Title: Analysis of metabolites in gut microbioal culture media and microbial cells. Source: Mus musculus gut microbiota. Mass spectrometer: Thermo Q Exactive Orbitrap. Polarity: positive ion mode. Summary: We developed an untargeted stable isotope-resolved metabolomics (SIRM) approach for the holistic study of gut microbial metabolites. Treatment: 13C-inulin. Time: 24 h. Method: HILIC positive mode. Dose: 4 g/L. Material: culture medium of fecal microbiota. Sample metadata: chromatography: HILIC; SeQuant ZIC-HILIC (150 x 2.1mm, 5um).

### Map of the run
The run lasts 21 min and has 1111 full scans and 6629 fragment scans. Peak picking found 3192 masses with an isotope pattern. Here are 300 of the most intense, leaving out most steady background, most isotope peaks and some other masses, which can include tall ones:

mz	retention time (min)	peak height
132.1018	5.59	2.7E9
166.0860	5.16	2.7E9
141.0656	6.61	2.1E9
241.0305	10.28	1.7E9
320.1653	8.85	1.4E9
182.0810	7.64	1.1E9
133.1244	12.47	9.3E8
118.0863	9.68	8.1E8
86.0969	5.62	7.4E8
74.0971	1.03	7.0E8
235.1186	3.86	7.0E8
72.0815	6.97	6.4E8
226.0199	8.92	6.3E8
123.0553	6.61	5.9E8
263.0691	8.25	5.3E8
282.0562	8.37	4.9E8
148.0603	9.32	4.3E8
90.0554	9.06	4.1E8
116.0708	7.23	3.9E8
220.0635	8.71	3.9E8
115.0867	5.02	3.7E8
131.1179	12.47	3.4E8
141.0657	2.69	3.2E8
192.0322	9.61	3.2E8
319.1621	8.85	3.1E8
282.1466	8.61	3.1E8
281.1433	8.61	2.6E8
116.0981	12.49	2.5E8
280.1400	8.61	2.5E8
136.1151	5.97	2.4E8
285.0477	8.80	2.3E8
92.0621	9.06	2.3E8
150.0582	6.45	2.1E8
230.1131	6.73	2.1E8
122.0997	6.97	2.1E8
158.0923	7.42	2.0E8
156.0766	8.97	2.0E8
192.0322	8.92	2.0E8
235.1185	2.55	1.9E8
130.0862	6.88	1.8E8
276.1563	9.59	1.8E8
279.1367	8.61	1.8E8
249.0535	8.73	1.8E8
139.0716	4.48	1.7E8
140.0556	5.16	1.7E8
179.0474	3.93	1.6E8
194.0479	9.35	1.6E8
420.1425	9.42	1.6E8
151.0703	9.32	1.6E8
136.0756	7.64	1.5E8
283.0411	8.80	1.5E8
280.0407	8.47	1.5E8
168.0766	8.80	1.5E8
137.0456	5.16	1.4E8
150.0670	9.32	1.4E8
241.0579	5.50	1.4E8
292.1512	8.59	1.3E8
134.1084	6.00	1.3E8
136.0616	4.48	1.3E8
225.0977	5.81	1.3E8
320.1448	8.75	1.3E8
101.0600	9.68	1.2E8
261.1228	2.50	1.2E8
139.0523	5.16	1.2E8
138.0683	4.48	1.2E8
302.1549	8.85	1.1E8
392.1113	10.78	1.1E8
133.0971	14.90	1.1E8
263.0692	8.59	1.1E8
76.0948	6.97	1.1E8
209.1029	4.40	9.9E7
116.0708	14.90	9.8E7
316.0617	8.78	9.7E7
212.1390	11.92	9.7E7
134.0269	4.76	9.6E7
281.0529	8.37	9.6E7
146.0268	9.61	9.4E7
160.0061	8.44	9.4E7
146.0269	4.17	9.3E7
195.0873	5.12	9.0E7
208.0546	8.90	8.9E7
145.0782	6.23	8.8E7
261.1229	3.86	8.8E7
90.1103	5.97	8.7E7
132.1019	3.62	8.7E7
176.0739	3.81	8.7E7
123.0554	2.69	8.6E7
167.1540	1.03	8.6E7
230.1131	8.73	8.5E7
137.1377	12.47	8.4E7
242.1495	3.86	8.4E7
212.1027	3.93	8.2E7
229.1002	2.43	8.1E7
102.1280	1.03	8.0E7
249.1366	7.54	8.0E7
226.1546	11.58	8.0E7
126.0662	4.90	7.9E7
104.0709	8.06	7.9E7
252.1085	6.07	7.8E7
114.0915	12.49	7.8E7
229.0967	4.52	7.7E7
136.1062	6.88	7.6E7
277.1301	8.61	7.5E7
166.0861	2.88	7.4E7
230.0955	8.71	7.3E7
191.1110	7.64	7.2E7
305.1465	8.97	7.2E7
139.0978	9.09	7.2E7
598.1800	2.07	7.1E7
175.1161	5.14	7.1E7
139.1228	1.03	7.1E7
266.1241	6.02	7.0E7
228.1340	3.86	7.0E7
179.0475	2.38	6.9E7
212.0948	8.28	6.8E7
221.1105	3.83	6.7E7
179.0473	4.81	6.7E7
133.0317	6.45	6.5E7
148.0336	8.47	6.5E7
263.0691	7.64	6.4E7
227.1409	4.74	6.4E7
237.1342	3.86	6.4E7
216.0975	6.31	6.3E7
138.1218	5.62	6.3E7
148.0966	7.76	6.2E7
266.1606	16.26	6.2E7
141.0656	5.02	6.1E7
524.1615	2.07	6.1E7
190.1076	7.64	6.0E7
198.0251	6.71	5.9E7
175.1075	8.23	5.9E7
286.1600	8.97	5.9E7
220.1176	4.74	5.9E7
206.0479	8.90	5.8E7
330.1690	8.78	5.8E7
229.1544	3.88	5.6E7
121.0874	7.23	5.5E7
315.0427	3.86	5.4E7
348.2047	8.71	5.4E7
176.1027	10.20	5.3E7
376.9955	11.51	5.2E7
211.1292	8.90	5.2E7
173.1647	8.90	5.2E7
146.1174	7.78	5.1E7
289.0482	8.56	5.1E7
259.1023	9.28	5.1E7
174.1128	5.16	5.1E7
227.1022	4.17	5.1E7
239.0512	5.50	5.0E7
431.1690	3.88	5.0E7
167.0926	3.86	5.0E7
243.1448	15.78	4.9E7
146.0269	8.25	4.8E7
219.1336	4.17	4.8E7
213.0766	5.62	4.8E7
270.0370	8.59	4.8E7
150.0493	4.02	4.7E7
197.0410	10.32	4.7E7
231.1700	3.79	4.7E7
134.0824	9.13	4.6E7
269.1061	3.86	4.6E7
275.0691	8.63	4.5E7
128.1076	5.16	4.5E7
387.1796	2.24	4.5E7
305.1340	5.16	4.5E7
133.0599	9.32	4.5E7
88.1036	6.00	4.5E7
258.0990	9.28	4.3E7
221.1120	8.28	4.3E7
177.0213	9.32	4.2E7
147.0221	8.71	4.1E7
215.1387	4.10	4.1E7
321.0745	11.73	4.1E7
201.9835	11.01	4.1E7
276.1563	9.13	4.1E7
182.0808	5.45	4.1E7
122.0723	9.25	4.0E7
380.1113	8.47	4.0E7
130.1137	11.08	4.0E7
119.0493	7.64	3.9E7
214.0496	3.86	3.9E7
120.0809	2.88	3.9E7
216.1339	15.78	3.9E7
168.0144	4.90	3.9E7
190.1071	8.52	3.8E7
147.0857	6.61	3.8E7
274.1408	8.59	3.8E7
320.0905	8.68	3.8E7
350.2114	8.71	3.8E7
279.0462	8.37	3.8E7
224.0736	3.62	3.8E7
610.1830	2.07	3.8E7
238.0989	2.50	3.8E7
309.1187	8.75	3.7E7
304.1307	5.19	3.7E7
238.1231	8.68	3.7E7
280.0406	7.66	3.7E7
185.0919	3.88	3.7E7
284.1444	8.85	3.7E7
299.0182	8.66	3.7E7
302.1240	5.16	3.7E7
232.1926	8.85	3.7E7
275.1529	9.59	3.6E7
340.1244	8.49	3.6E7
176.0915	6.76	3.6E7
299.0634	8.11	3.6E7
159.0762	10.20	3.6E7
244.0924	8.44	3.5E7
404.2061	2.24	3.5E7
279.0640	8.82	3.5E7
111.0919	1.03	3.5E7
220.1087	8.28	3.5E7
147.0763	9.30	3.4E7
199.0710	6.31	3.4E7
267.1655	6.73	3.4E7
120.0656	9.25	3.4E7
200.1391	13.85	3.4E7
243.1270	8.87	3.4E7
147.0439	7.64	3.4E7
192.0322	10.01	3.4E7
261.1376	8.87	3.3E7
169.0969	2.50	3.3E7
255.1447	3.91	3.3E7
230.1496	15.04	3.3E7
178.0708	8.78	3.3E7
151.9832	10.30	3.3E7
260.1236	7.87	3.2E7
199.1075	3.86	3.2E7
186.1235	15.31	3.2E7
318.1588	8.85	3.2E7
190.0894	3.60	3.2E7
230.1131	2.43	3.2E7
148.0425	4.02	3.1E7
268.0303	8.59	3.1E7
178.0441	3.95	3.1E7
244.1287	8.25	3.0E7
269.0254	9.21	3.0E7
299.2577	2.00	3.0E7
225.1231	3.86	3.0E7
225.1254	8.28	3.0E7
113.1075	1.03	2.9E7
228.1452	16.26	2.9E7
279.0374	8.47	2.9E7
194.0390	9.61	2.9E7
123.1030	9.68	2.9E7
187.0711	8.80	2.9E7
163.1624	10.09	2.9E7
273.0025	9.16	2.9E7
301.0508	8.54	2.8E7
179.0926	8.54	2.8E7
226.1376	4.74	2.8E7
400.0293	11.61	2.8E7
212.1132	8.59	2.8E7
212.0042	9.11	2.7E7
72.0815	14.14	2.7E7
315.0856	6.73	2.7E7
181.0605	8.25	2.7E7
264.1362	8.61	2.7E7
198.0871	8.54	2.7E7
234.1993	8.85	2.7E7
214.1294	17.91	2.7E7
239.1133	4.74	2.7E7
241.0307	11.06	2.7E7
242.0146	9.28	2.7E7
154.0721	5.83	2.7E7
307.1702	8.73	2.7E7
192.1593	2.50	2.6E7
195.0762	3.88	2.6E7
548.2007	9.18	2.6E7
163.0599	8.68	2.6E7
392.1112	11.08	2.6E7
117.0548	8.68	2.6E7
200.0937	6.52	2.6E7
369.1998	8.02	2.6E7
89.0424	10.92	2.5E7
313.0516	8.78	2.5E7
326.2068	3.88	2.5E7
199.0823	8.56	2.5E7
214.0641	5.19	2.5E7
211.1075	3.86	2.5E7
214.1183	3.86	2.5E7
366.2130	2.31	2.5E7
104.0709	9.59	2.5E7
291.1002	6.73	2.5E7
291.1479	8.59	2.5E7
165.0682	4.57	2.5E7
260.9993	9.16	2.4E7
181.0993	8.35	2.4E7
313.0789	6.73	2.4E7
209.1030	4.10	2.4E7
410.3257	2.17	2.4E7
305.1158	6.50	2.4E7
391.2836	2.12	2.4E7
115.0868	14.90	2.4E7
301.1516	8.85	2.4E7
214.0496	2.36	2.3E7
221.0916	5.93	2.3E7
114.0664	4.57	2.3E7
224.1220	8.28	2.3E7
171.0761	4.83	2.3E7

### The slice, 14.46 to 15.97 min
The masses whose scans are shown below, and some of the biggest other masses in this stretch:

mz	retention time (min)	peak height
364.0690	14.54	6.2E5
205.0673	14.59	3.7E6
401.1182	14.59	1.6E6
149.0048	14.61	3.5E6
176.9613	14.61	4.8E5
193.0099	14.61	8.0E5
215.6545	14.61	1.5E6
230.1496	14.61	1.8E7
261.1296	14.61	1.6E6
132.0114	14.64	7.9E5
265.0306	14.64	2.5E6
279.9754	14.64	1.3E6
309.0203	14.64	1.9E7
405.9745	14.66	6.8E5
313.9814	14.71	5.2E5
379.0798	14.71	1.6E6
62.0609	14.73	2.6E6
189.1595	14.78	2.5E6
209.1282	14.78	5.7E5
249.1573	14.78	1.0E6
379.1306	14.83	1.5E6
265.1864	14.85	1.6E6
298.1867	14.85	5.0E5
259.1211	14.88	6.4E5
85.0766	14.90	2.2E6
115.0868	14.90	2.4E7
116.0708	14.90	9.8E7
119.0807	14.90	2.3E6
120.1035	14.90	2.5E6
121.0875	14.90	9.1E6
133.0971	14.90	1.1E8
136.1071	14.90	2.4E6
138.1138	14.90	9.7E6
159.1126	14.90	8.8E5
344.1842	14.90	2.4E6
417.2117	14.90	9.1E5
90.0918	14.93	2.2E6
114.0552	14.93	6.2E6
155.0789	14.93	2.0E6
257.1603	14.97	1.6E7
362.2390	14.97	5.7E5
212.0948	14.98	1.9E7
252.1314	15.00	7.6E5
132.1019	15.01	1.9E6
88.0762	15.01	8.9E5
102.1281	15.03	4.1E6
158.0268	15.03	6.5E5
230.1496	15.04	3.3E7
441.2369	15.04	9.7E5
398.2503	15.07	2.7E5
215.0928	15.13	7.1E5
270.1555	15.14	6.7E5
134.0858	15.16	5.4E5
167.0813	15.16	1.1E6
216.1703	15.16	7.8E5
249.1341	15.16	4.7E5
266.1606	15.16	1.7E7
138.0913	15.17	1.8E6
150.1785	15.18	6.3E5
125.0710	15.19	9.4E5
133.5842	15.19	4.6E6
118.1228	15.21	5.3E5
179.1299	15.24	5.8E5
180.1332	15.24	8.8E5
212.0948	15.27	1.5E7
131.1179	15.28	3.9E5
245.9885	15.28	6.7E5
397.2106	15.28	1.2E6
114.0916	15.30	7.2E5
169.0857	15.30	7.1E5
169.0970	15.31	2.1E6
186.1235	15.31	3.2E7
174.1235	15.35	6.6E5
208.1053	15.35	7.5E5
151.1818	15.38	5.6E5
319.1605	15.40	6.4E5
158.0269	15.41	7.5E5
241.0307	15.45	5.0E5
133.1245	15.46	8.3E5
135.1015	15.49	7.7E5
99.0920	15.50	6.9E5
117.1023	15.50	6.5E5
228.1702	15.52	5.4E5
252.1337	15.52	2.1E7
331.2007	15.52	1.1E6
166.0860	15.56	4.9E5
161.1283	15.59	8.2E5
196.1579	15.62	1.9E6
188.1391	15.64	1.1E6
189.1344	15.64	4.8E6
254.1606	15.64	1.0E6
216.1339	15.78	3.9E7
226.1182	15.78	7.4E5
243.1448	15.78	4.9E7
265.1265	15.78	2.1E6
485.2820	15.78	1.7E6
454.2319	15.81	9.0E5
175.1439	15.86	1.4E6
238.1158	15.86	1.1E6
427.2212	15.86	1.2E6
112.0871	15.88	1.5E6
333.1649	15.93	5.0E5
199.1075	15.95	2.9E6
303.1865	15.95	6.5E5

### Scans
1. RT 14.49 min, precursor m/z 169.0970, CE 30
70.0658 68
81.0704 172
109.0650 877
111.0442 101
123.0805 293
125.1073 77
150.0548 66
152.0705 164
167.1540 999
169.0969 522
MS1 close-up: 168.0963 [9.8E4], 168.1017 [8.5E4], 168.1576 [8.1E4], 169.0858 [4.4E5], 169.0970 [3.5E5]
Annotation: Ion formula C8H13N2O2+; adduct and structure open. Possibly formed in the source. Confidence 0.99. The spectrum may be mixed.
Annotated peaks:
- 70.0658 = C4H8N+ (C4H5NO2 lost)
- 81.0704 = C6H9+ (C2H4N2O2 lost)
- 109.0650 = C7H9O+ (CH4N2O lost)
- 111.0442 = C6H7O2+ (C2H6N2 lost)
- 125.1073 = C7H13N2+ (CO2 lost)
- 152.0705 = C8H10NO2+ (NH3 lost)
- 169.0969 = C8H13N2O2+ precursor

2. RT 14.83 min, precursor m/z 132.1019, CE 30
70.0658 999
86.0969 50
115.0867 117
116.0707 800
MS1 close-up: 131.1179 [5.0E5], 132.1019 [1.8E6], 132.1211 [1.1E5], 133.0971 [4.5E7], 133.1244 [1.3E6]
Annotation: Fragments with one fitting formula: 116.0707 C5H10NO2+, 86.0969 C5H12N+, 70.0658 C4H8N+.

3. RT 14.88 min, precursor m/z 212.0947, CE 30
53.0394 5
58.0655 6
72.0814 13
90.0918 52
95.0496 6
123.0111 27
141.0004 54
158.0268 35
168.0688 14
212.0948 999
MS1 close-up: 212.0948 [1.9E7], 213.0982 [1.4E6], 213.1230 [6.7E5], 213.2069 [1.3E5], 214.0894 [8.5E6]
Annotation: Tentative composition C7H18NO4S+. Confidence 0.78.
Annotated peaks:
- 53.0394 = C4H5+
- 58.0655 = C3H8N+
- 72.0814 = C4H10N+
- 90.0918 = C4H12NO+
- 95.0496 = C6H7O+
- 123.0111 = C3H7O3S+ (C4H11NO lost)
- 168.0688 = C5H14NO3S+ (C2H4O lost)
- 212.0948 = C7H18NO4S+ precursor
Ranked candidates for C7H17NO4S [M+H]+:
- 0.40 C[N+](C)(CCO)CCCS(=O)(=O)[O-]
- 0.03 CCN(CCO)CCCS(=O)(=O)O (in silico)
- 0.57 other

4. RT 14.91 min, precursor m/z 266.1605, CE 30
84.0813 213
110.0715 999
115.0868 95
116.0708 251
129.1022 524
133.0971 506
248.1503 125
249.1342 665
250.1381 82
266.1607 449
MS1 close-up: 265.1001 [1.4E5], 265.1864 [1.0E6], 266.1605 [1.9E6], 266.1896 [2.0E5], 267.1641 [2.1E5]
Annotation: Ion formula C12H20N5O2+; adduct and structure open. This scan alone may not settle the call. Confidence 0.94.
Annotated peaks:
- 84.0813 = C5H10N+
- 110.0715 = C5H8N3+
- 115.0868 = C5H11N2O+
- 116.0708 = C5H10NO2+
- 129.1022 = C6H13N2O+
- 133.0971 = C5H13N2O2+
- 248.1503 = C12H18N5O+ (H2O lost)
- 249.1342 = C12H17N4O2+ (NH3 lost)
- 266.1607 = C12H20N5O2+ precursor
Ranked candidates for C12H19N5O2 [M+H]+:
- 0.12 NCCCCC1NC(=O)C(Cc2cnc[nH]2)NC1=O (in silico)
- 0.88 other

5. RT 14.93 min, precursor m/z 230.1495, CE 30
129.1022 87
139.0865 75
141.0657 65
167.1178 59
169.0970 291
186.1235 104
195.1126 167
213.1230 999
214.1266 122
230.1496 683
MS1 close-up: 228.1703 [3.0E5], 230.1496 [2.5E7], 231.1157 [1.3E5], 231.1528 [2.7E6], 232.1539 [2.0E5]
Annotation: Ion formula C10H20N3O3+; adduct and structure open. Confidence 0.99.
Annotated peaks:
- 129.1022 = C6H13N2O+
- 139.0865 = C7H11N2O+ (C3H9NO2 lost)
- 141.0657 = C6H9N2O2+ (C4H11NO lost)
- 167.1178 = C9H15N2O+ (CH5NO2 lost)
- 169.0970 = C8H13N2O2+ (C2H7NO lost)
- 186.1235 = C8H16N3O2+ (C2H4O lost)
- 195.1126 = C10H15N2O2+ (H2O + NH3 lost)
- 213.1230 = C10H17N2O3+ (NH3 lost)
- 230.1496 = C10H20N3O3+ precursor

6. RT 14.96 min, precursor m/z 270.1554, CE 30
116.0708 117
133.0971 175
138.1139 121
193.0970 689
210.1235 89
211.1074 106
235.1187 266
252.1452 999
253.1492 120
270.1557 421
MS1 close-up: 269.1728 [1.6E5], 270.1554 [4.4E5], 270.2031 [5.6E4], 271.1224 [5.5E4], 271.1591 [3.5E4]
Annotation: Tentative composition C11H20N5O3+. Confidence 0.56.
Annotated peaks:
- 116.0708 = C5H10NO2+
- 133.0971 = C5H13N2O2+
- 193.0970 = C10H13N2O2+ (CH7N3O lost)
- 210.1235 = C10H16N3O2+ (CH4N2O lost)
- 211.1074 = C10H15N2O3+ (CH5N3 lost)
- 235.1187 = C11H15N4O2+ (H2O + NH3 lost)
- 252.1452 = C11H18N5O2+ (H2O lost)
- 270.1557 = C11H20N5O3+ precursor
Ranked candidates for C11H19N5O3 [M+H]+:
- 0.12 N=C(N)NCCCC1NC(=O)C2(O)CCCN2C1=O (in silico)
- 0.88 other

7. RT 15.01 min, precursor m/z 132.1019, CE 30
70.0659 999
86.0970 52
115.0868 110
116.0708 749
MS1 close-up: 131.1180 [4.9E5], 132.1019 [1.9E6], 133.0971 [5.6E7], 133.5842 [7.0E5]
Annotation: Fragments with one fitting formula: 116.0708 C5H10NO2+, 86.0970 C5H12N+.

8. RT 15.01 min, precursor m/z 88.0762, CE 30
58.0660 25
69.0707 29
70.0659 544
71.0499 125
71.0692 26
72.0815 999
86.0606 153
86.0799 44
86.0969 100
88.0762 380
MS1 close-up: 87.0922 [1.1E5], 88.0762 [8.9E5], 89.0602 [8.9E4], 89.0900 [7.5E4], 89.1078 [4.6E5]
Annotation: Neutral losses: NH3 to 71.0499, H2O to 70.0659. Fragments with one fitting formula: 86.0606 C4H8NO+, 72.0815 C4H10N+.

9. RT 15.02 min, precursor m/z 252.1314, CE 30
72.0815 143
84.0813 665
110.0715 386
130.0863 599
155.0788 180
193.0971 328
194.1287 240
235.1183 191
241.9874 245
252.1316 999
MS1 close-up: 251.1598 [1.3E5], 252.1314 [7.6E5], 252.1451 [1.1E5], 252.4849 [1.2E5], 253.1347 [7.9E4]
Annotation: C10H19N3NaO3+; most likely C10H19N3O3 as [M+Na]+. No structure assigned. This ion alone may not settle the call. Confidence 0.83.
Annotated peaks:
- 72.0815 = C4H10N+
- 84.0813 = C5H10N+
- 110.0715 = C5H8N3+
- 130.0863 = C6H12NO2+
- 155.0788 = C5H12N2NaO2+ (C5H7NO lost)
- 193.0971 = C10H13N2O2+
- 194.1287 = C10H16N3O+
- 252.1316 = C10H19N3NaO3+ precursor

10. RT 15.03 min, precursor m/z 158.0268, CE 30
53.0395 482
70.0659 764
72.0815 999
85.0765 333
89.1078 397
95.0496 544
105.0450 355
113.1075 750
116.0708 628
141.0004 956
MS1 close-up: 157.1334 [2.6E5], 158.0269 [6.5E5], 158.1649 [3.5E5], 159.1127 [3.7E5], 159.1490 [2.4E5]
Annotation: Ion formula C6H8NO2S+; adduct and structure open. Some main peaks are unassigned, so the spectrum may be mixed. The spectrum may be mixed.

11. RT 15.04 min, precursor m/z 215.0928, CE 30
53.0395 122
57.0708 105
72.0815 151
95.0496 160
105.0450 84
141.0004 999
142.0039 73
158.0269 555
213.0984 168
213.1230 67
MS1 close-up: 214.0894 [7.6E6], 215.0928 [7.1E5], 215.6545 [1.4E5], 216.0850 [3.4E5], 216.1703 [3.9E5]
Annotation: Neutral losses: C6H10O5 to 53.0395. Fragments with one fitting formula: 105.0450 C6H5N2+, 95.0496 C6H7O+, 72.0815 C4H10N+.

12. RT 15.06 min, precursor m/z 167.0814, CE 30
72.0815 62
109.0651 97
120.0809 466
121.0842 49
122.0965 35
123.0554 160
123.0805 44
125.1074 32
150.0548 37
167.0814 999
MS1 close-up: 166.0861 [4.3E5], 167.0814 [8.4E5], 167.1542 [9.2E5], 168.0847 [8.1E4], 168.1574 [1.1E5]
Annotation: Ion formula C8H11N2O2+; adduct and structure open. The spectrum may be mixed.

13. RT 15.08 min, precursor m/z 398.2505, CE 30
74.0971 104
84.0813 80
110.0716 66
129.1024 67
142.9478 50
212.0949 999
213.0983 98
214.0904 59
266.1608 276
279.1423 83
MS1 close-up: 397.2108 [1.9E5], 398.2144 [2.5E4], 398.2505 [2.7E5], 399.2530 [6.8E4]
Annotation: Fragments with one fitting formula: 129.1024 C6H13N2O+, 110.0716 C5H8N3+, 84.0813 C5H10N+, 74.0971 C4H12N+.

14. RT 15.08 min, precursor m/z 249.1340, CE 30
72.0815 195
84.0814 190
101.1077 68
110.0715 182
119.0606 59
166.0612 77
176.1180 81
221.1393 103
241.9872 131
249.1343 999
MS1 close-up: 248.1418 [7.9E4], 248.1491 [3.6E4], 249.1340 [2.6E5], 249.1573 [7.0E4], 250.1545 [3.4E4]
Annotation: Appears at about the same time as scan 4, which has this ion among its fragments, so it may be a piece formed before the scan. From this scan alone: Tentatively Histidylproline diketopiperazine, O=C1NC(Cc2cnc[nH]2)C(=O)N2CCCCC12 or a related isomer (C12H16N4O2, [M+H]+). Confidence 0.50.
Annotated peaks:
- 72.0815 = C4H10N+
- 84.0814 = C5H10N+
- 101.1077 = C5H13N2+
- 110.0715 = C5H8N3+
- 119.0606 = C7H7N2+
- 166.0612 = C7H8N3O2+ (C5H9N lost)
- 176.1180 = C10H14N3+ (C2H3NO2 lost)
- 249.1343 = C12H17N4O2+ precursor
Ranked candidates for C12H16N4O2 [M+H]+:
- 0.41 Histidylproline diketopiperazine, O=C1NC(Cc2cnc[nH]2)C(=O)N2CCCCC12
- 0.59 other

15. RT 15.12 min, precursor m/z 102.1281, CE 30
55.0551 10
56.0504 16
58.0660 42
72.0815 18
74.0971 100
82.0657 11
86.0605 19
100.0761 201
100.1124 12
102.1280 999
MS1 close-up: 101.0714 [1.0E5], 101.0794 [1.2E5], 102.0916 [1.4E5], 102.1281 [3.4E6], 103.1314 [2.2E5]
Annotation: Tentative composition C6H16N+. The call may need more than this one scan.

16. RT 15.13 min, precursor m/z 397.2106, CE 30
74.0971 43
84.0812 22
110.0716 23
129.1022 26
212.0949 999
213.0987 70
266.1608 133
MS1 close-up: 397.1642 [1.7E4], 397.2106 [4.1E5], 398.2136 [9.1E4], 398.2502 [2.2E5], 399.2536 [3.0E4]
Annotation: Not annotated.

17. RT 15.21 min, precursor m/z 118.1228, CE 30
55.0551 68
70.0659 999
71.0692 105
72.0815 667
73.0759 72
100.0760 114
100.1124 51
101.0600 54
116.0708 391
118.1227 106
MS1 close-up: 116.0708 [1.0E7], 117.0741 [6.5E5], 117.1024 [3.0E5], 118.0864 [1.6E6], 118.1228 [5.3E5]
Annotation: Tentatively N,N-Diethylethanolamine, CCN(CC)CCO (C6H15NO, [M+H]+). Confidence 0.62. The spectrum may be mixed.
Annotated peaks:
- 55.0551 = C4H7+
- 70.0659 = C4H8N+
- 72.0815 = C4H10N+ (C2H6O lost)
- 100.1124 = C6H14N+ (H2O lost)
- 118.1227 = C6H16NO+ precursor
Ranked candidates for C6H15NO [M+H]+:
- 0.62 N,N-Diethylethanolamine, CCN(CC)CCO
- 0.38 other

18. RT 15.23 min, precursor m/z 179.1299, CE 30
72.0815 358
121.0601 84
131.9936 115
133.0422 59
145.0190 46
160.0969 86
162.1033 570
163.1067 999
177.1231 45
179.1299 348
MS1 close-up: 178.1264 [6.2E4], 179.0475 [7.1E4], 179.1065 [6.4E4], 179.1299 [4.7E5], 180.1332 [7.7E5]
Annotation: Neutral losses: NH3 to 162.1033. Fragments with one fitting formula: 72.0815 C4H10N+.

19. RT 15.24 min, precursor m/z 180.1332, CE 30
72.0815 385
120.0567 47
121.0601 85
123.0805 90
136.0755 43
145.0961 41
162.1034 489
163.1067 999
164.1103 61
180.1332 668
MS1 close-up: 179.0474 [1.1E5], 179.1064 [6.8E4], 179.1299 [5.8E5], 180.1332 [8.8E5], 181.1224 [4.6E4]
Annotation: Tentative composition C6H18N3O3+. This ion alone may not settle the call.

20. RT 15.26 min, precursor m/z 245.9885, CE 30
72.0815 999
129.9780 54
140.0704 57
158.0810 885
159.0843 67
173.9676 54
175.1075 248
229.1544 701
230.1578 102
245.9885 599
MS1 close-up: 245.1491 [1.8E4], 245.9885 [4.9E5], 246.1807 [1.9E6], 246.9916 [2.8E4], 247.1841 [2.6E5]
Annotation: Unassigned. The spectrum may be mixed.

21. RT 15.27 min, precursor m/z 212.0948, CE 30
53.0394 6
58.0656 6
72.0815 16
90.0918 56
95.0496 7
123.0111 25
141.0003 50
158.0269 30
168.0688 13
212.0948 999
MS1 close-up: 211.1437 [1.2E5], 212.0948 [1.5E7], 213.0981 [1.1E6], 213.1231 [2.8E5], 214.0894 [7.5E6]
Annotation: Tentative composition C7H18NO4S+. Confidence 0.78. Likely class: Organic sulfonic acids and derivatives.
Annotated peaks:
- 53.0394 = C4H5+
- 58.0656 = C3H8N+
- 72.0815 = C4H10N+
- 90.0918 = C4H12NO+
- 95.0496 = C6H7O+
- 123.0111 = C3H7O3S+ (C4H11NO lost)
- 168.0688 = C5H14NO3S+ (C2H4O lost)
- 212.0948 = C7H18NO4S+ precursor
Ranked candidates for C7H17NO4S [M+H]+:
- 0.40 C[N+](C)(CCO)CCCS(=O)(=O)[O-]
- 0.03 CCN(CCO)CCCS(=O)(=O)O (in silico)
- 0.57 other

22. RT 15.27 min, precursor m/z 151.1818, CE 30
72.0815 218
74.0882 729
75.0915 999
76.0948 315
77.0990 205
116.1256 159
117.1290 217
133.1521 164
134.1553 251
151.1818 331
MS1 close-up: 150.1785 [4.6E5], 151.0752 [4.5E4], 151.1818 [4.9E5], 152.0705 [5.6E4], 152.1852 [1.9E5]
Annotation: Neutral losses: NH3 to 134.1553.

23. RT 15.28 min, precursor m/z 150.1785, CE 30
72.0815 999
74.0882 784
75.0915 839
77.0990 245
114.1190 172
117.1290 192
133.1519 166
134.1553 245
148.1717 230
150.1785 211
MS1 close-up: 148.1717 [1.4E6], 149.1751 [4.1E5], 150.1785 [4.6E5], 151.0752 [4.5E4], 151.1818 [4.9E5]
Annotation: Neutral losses: NH3 to 133.1519.

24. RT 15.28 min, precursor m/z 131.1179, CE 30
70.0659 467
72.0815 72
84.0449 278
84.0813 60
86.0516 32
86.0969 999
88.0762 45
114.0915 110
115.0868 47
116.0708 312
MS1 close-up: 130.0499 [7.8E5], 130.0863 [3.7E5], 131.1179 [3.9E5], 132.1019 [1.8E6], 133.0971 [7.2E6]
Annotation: Neutral losses: NH3 to 114.0915, CH3NO to 86.0969. Fragments with one fitting formula: 114.0915 C6H12NO+, 86.0969 C5H12N+, 84.0813 C5H10N+, 72.0815 C4H10N+.

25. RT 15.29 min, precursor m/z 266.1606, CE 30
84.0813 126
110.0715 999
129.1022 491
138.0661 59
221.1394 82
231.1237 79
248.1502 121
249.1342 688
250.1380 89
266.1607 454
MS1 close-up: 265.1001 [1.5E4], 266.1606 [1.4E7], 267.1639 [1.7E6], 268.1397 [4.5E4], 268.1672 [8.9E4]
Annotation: This mass peaks at the same time as that of scan 14, and together they fit one molecule, C12H16N4O2, as [M+H]+ there and [M+NH4]+ here. The ion is then C12H20N5O2+.
Annotated peaks:
- 84.0813 = C5H10N+
- 110.0715 = C5H8N3+
- 129.1022 = C6H13N2O+
- 138.0661 = C6H8N3O+
- 231.1237 = C12H15N4O+ (H2O + NH3 lost)
- 248.1502 = C12H18N5O+ (H2O lost)
- 249.1342 = C12H17N4O2+ (NH3 lost)
- 266.1607 = C12H20N5O2+ precursor
Ranked candidates for C12H19N5O2 [M+H]+:
- 0.15 NCCCCC1NC(=O)C(Cc2cnc[nH]2)NC1=O (in silico)
- 0.85 other

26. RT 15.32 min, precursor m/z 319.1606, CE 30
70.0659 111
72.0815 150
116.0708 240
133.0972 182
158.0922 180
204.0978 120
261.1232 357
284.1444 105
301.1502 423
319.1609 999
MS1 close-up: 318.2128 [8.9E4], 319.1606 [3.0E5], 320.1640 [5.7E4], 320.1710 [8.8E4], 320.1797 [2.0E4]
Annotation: Tentative composition C12H23N4O6+. The call may need more than this one scan. Confidence 0.66.
Annotated peaks:
- 70.0659 = C4H8N+
- 72.0815 = C4H10N+
- 116.0708 = C5H10NO2+
- 133.0972 = C5H13N2O2+
- 158.0922 = C6H12N3O2+
- 204.0978 = C7H14N3O4+
- 301.1502 = C12H21N4O5+ (H2O lost)
- 319.1609 = C12H23N4O6+ precursor

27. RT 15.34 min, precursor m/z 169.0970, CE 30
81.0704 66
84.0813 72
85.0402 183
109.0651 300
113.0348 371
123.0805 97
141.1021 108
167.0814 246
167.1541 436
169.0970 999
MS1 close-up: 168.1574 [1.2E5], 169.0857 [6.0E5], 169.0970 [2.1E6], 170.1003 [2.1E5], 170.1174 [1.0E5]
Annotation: Ion formula C8H13N2O2+; adduct and structure open. Possibly formed in the source. Confidence 0.99.
Annotated peaks:
- 81.0704 = C6H9+ (C2H4N2O2 lost)
- 84.0813 = C5H10N+ (C3H3NO2 lost)
- 85.0402 = C3H5N2O+ (C5H8O lost)
- 109.0651 = C7H9O+ (CH4N2O lost)
- 113.0348 = C4H5N2O2+ (C4H8 lost)
- 141.1021 = C7H13N2O+ (CO lost)
- 169.0970 = C8H13N2O2+ precursor

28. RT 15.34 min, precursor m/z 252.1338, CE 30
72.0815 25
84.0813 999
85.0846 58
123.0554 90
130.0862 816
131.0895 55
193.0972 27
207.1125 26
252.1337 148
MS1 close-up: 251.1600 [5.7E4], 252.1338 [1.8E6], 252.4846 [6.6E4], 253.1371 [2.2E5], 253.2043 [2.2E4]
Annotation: Fragments with one fitting formula: 130.0862 C6H12NO2+, 123.0554 C6H7N2O+, 84.0813 C5H10N+.

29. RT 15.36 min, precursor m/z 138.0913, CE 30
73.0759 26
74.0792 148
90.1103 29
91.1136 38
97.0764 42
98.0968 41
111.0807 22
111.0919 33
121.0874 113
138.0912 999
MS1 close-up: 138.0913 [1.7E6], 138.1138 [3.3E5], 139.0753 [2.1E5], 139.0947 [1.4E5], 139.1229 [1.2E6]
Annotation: Tentative composition C8H12NO+.

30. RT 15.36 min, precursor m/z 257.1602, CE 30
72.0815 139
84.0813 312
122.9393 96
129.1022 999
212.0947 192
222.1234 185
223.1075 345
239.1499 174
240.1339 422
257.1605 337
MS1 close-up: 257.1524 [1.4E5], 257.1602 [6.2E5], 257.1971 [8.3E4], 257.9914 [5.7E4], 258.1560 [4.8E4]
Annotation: Ion formula C11H21N4O3+; adduct and structure open. This scan alone may not settle the call. Confidence 0.97.
Annotated peaks:
- 72.0815 = C4H10N+
- 84.0813 = C5H10N+
- 129.1022 = C6H13N2O+
- 222.1234 = C11H16N3O2+ (H2O + NH3 lost)
- 239.1499 = C11H19N4O2+ (H2O lost)
- 240.1339 = C11H18N3O3+ (NH3 lost)
- 257.1605 = C11H21N4O3+ precursor
Ranked candidates:
- 0.05 NCCCCC1NC(=O)C(CCC(N)=O)NC1=O as [M+H]+ (in silico)
- 0.05 NC(=O)CCC(N)C(=O)NC1CCCCNC1=O as [M+H]+ (in silico)
- 0.03 Gln-Lys, NCCCCC(NC(=O)C(N)CCC(N)=O)C(=O)O as [M+H-H2O]+
- 0.87 other

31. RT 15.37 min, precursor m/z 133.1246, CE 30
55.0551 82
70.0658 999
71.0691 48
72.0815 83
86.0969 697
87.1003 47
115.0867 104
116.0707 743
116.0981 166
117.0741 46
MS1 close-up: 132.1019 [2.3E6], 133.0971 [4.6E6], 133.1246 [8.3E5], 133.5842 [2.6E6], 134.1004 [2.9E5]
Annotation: Tentative composition C6H15N2O+. What was isolated is the M+2 isotope of that ion. Confidence 0.72. The spectrum may be mixed.

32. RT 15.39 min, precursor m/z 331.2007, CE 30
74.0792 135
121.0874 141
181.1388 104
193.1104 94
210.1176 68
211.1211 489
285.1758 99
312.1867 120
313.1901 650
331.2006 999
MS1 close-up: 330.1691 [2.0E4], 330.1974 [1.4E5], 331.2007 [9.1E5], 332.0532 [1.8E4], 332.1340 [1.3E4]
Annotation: Neutral losses: H2O to 313.1901. Formula candidates: C19H27N2O3+ 0.97. If right, neutral C19H26N2O3, [M+H]+.

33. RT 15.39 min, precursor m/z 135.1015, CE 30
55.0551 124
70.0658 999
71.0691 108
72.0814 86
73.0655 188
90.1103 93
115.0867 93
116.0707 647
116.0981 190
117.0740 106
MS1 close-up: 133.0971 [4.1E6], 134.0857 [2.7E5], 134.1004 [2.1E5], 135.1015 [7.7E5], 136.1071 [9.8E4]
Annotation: Fragments with one fitting formula: 73.0655 C4H9O+, 72.0814 C4H10N+, 70.0658 C4H8N+.

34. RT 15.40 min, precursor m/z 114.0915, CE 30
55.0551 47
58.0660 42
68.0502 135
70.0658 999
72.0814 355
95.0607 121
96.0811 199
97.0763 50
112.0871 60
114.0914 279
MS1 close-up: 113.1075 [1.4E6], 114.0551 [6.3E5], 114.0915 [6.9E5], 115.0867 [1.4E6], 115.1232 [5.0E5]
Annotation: C6H12NO+; most likely C6H11NO as [M+H]+. No structure assigned. Confidence 0.75. The spectrum may be mixed.
Annotated peaks:
- 55.0551 = C4H7+ (C2H5NO lost)
- 58.0660 = C3H8N+ (C3H4O lost)
- 68.0502 = C4H6N+ (C2H6O lost)
- 70.0658 = C4H8N+ (C2H4O lost)
- 72.0814 = C4H10N+ (C2H2O lost)
- 96.0811 = C6H10N+ (H2O lost)
- 114.0914 = C6H12NO+ precursor

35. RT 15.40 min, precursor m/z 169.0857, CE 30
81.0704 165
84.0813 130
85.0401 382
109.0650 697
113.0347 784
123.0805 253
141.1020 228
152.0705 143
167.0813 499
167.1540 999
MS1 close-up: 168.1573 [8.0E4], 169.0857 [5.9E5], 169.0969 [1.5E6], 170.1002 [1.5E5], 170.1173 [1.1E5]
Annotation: Neutral losses: C2H4O2 to 109.0650. Fragments with one fitting formula: 123.0805 C8H11O+, 113.0347 C4H5N2O2+, 109.0650 C7H9O+, 81.0704 C6H9+. The spectrum may be mixed.

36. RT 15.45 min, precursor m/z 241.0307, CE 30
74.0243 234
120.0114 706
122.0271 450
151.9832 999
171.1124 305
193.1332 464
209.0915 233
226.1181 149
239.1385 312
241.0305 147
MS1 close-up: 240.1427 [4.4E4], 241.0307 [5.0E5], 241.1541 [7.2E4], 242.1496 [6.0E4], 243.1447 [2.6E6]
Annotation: [M+H]+ of C6H12N2O4S2; probably Cystine, NC(CSSCC(N)C(=O)O)C(=O)O or a near isomer. Confidence 0.73.
Annotated peaks:
- 74.0243 = C2H4NO2+
- 120.0114 = C3H6NO2S+
- 122.0271 = C3H8NO2S+
- 151.9832 = C3H6NO2S2+ (C3H7NO2 lost)
- 241.0305 = C6H13N2O4S2+ precursor
Ranked candidates for C6H12N2O4S2 [M+H]+:
- 0.25 Cystine, NC(CSSCC(N)C(=O)O)C(=O)O
- 0.75 other

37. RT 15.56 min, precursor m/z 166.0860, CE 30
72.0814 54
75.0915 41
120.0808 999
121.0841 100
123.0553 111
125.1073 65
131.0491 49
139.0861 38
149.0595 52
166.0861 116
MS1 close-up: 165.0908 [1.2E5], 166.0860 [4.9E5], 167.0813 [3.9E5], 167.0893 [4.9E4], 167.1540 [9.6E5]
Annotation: [M+H]+ of C9H11NO2, probably Phenylalanine, NC(Cc1ccccc1)C(=O)O. Confidence 0.88. Likely class: Carboxylic acids and derivatives.
Annotated peaks:
- 120.0808 = C8H10N+ phenylalanine immonium
- 131.0491 = C9H7O+ (H2O + NH3 lost)
- 149.0595 = C9H9O2+ (NH3 lost)
- 166.0861 = C9H12NO2+ precursor
Ranked candidates for C9H11NO2 [M+H]+:
- 0.88 Phenylalanine, NC(Cc1ccccc1)C(=O)O
- 0.12 other

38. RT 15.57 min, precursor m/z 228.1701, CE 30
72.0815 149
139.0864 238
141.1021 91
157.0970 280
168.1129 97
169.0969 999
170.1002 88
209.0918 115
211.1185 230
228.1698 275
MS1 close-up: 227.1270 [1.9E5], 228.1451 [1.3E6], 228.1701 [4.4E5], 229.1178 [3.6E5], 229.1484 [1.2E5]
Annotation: Tentative composition C11H22N3O2+. Confidence 0.58. The spectrum may be mixed.
Annotated peaks:
- 72.0815 = C4H10N+
- 139.0864 = C7H11N2O+ (C4H11NO lost)
- 141.1021 = C7H13N2O+ (C4H9NO lost)
- 157.0970 = C7H13N2O2+ (C4H9N lost)
- 168.1129 = C8H14N3O+ (C3H8O lost)
- 169.0969 = C8H13N2O2+ (C3H9N lost)
- 228.1698 = C11H22N3O2+ precursor

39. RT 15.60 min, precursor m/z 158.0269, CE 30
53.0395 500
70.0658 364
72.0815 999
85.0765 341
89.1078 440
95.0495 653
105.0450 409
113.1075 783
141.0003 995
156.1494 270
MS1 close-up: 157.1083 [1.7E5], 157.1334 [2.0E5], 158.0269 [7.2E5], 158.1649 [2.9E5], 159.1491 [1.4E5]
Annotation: Ion formula C6H8NO2S+; adduct and structure open. Some main peaks are unassigned, so the spectrum may be mixed.

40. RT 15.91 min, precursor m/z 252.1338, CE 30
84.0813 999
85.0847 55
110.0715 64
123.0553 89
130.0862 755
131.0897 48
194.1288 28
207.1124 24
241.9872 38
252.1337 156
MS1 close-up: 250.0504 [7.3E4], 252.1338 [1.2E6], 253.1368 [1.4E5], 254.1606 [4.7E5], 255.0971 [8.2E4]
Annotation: C12H18N3O3+ fits the precursor's mass; [M+H]+ of C12H17N3O3. Structure not assigned.
Annotated peaks:
- 84.0813 = C5H10N+
- 110.0715 = C5H8N3+
- 123.0553 = C6H7N2O+
- 130.0862 = C6H12NO2+
- 252.1337 = C12H18N3O3+ precursor

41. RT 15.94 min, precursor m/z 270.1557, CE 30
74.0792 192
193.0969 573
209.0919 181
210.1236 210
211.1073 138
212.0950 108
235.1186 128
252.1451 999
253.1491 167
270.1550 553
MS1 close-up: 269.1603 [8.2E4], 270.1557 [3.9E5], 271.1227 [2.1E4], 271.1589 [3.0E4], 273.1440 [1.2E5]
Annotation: Tentative composition C11H20N5O3+. Confidence 0.56.
Annotated peaks:
- 193.0969 = C10H13N2O2+ (CH7N3O lost)
- 209.0919 = C10H13N2O3+ (CH7N3 lost)
- 210.1236 = C10H16N3O2+ (CH4N2O lost)
- 211.1073 = C10H15N2O3+ (CH5N3 lost)
- 235.1186 = C11H15N4O2+ (H2O + NH3 lost)
- 252.1451 = C11H18N5O2+ (H2O lost)
- 270.1550 = C11H20N5O3+ precursor
Ranked candidates for C11H19N5O3 [M+H]+:
- 0.12 N=C(N)NCCCC1NC(=O)C2(O)CCCN2C1=O (in silico)
- 0.88 other

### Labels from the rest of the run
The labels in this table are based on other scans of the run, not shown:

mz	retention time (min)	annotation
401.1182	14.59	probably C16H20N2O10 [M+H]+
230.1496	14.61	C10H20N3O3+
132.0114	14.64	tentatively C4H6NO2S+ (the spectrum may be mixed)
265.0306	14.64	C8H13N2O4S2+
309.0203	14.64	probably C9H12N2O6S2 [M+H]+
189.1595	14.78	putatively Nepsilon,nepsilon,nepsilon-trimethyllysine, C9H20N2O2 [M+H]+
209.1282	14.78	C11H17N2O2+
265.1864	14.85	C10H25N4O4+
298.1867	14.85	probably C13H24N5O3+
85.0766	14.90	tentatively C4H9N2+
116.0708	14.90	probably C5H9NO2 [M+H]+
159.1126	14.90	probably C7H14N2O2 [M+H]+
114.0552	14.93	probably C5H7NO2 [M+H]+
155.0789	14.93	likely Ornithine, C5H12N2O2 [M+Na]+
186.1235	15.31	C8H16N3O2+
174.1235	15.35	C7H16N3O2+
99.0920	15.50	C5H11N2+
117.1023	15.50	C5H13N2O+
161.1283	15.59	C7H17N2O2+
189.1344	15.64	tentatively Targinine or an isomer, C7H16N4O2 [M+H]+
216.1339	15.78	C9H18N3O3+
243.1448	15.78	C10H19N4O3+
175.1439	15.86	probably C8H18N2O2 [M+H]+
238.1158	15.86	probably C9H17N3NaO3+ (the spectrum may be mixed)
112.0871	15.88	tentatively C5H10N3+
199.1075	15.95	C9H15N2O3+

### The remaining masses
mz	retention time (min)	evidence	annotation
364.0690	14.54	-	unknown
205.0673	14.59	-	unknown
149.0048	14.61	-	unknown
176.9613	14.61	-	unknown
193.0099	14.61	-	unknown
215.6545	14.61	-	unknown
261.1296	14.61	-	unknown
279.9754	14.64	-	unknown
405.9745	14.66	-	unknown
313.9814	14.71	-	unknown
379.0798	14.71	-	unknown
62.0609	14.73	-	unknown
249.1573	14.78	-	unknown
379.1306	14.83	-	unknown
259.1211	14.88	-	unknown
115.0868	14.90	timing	probably [M+H-H2O]+ of the molecule that gives 155.0789 (likely Ornithine)
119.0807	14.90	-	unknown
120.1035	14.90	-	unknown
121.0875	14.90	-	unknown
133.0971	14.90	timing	probably [M+H]+ of the molecule that gives 155.0789 (likely Ornithine)
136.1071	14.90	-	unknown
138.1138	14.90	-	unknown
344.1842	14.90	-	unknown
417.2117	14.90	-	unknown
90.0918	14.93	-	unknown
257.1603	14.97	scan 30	probably C11H21N4O3+
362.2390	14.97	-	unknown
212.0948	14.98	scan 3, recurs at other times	tentatively C7H18NO4S+ (perhaps background, or a peak's tail)
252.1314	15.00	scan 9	probably C10H19N3O3 [M+Na]+
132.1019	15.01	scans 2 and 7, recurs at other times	unknown (perhaps background, or a peak's tail)
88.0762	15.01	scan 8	unknown
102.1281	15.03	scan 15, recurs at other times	tentatively C6H16N+ (perhaps background, or a peak's tail)
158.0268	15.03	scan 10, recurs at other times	probably C6H8NO2S+ (the spectrum may be mixed) (perhaps background, or a peak's tail)
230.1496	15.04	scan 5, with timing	probably [M+H]+ of the molecule that gives 252.1314 (C10H19N3O3)
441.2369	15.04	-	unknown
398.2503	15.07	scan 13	unknown
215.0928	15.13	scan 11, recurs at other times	unknown (perhaps background, or a peak's tail)
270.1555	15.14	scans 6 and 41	tentatively C11H20N5O3+
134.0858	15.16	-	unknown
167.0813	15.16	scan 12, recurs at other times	probably C8H11N2O2+ (the spectrum may be mixed) (perhaps background, or a peak's tail)
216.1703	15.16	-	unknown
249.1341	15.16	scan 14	tentatively Histidylproline diketopiperazine or an isomer, C12H16N4O2 [M+H]+
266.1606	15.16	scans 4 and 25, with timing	probably [M+NH4]+ of the molecule that gives 249.1341 (tentatively Histidylproline diketopiperazine or an isomer)
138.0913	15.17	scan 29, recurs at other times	tentatively C8H12NO+ (perhaps background, or a peak's tail)
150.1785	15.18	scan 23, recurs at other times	unknown (perhaps background, or a peak's tail)
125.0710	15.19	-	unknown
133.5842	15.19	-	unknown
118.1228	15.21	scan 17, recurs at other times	tentatively N,N-Diethylethanolamine, C6H15NO [M+H]+ (the spectrum may be mixed), usually a lab contaminant (perhaps background, or a peak's tail)
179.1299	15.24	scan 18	unknown
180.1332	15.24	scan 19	tentatively C6H18N3O3+
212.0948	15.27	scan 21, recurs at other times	tentatively C7H18NO4S+ (perhaps background, or a peak's tail)
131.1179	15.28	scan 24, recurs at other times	unknown (perhaps background, or a peak's tail)
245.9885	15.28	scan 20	unknown
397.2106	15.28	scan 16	unknown
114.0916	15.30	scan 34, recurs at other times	probably C6H11NO [M+H]+ (the spectrum may be mixed) (perhaps background, or a peak's tail)
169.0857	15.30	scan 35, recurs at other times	unknown (perhaps background, or a peak's tail)
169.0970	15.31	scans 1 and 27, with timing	probably [M+H-NH3]+ of the molecule that gives 186.1235 (C8H15N3O2)
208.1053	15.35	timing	probably [M+Na]+ of the molecule that gives 186.1235 (C8H15N3O2)
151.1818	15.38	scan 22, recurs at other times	unknown (perhaps background, or a peak's tail)
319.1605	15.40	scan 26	tentatively C12H23N4O6+
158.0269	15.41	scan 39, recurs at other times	probably C6H8NO2S+ (the spectrum may be mixed) (perhaps background, or a peak's tail)
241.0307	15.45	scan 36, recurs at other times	likely Cystine or an isomer, C6H12N2O4S2 [M+H]+ (perhaps background, or a peak's tail)
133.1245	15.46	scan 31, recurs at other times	perhaps an isotope peak of C6H15N2O+ (perhaps background, or a peak's tail)
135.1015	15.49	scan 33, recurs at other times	unknown (perhaps background, or a peak's tail)
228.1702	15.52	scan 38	tentatively C11H22N3O2+ (the spectrum may be mixed)
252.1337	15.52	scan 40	probably C12H17N3O3 [M+H]+
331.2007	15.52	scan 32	unknown
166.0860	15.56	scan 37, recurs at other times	likely Phenylalanine, C9H11NO2 [M+H]+ (perhaps background, or a peak's tail)
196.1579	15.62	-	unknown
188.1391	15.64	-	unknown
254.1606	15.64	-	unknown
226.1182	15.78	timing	probably [M+H-NH3]+ of the molecule that gives 243.1448 (C10H18N4O3)
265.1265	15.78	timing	probably [M+Na]+ of the molecule that gives 243.1448 (C10H18N4O3)
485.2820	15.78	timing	probably [2M+H]+ of the molecule that gives 243.1448 (C10H18N4O3)
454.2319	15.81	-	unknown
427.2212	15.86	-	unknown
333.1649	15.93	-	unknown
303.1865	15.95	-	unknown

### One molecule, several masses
- At 14.93 min, 3 masses probably come from one molecule, likely Ornithine (C5H12N2O2): 155.0789 [M+Na]+, 133.0971 [M+H]+ and 115.0868 [M+H-H2O]+.
- At 15.00 min, 2 masses probably come from one molecule, C10H19N3O3: 252.1314 [M+Na]+ and 230.1496 [M+H]+.
- At 15.16 min, 2 masses probably come from one molecule, tentatively Histidylproline diketopiperazine or an isomer (C12H16N4O2): 249.1341 [M+H]+ and 266.1606 [M+NH4]+.
- At 15.31 min, 3 masses probably come from one molecule, C8H15N3O2: 186.1235 [M+H]+, 208.1053 [M+Na]+ and 169.0970 [M+H-NH3]+.
- At 15.78 min, 4 masses probably come from one molecule, C10H18N4O3: 243.1448 [M+H]+, 265.1265 [M+Na]+, 485.2820 [2M+H]+ and 226.1182 [M+H-NH3]+.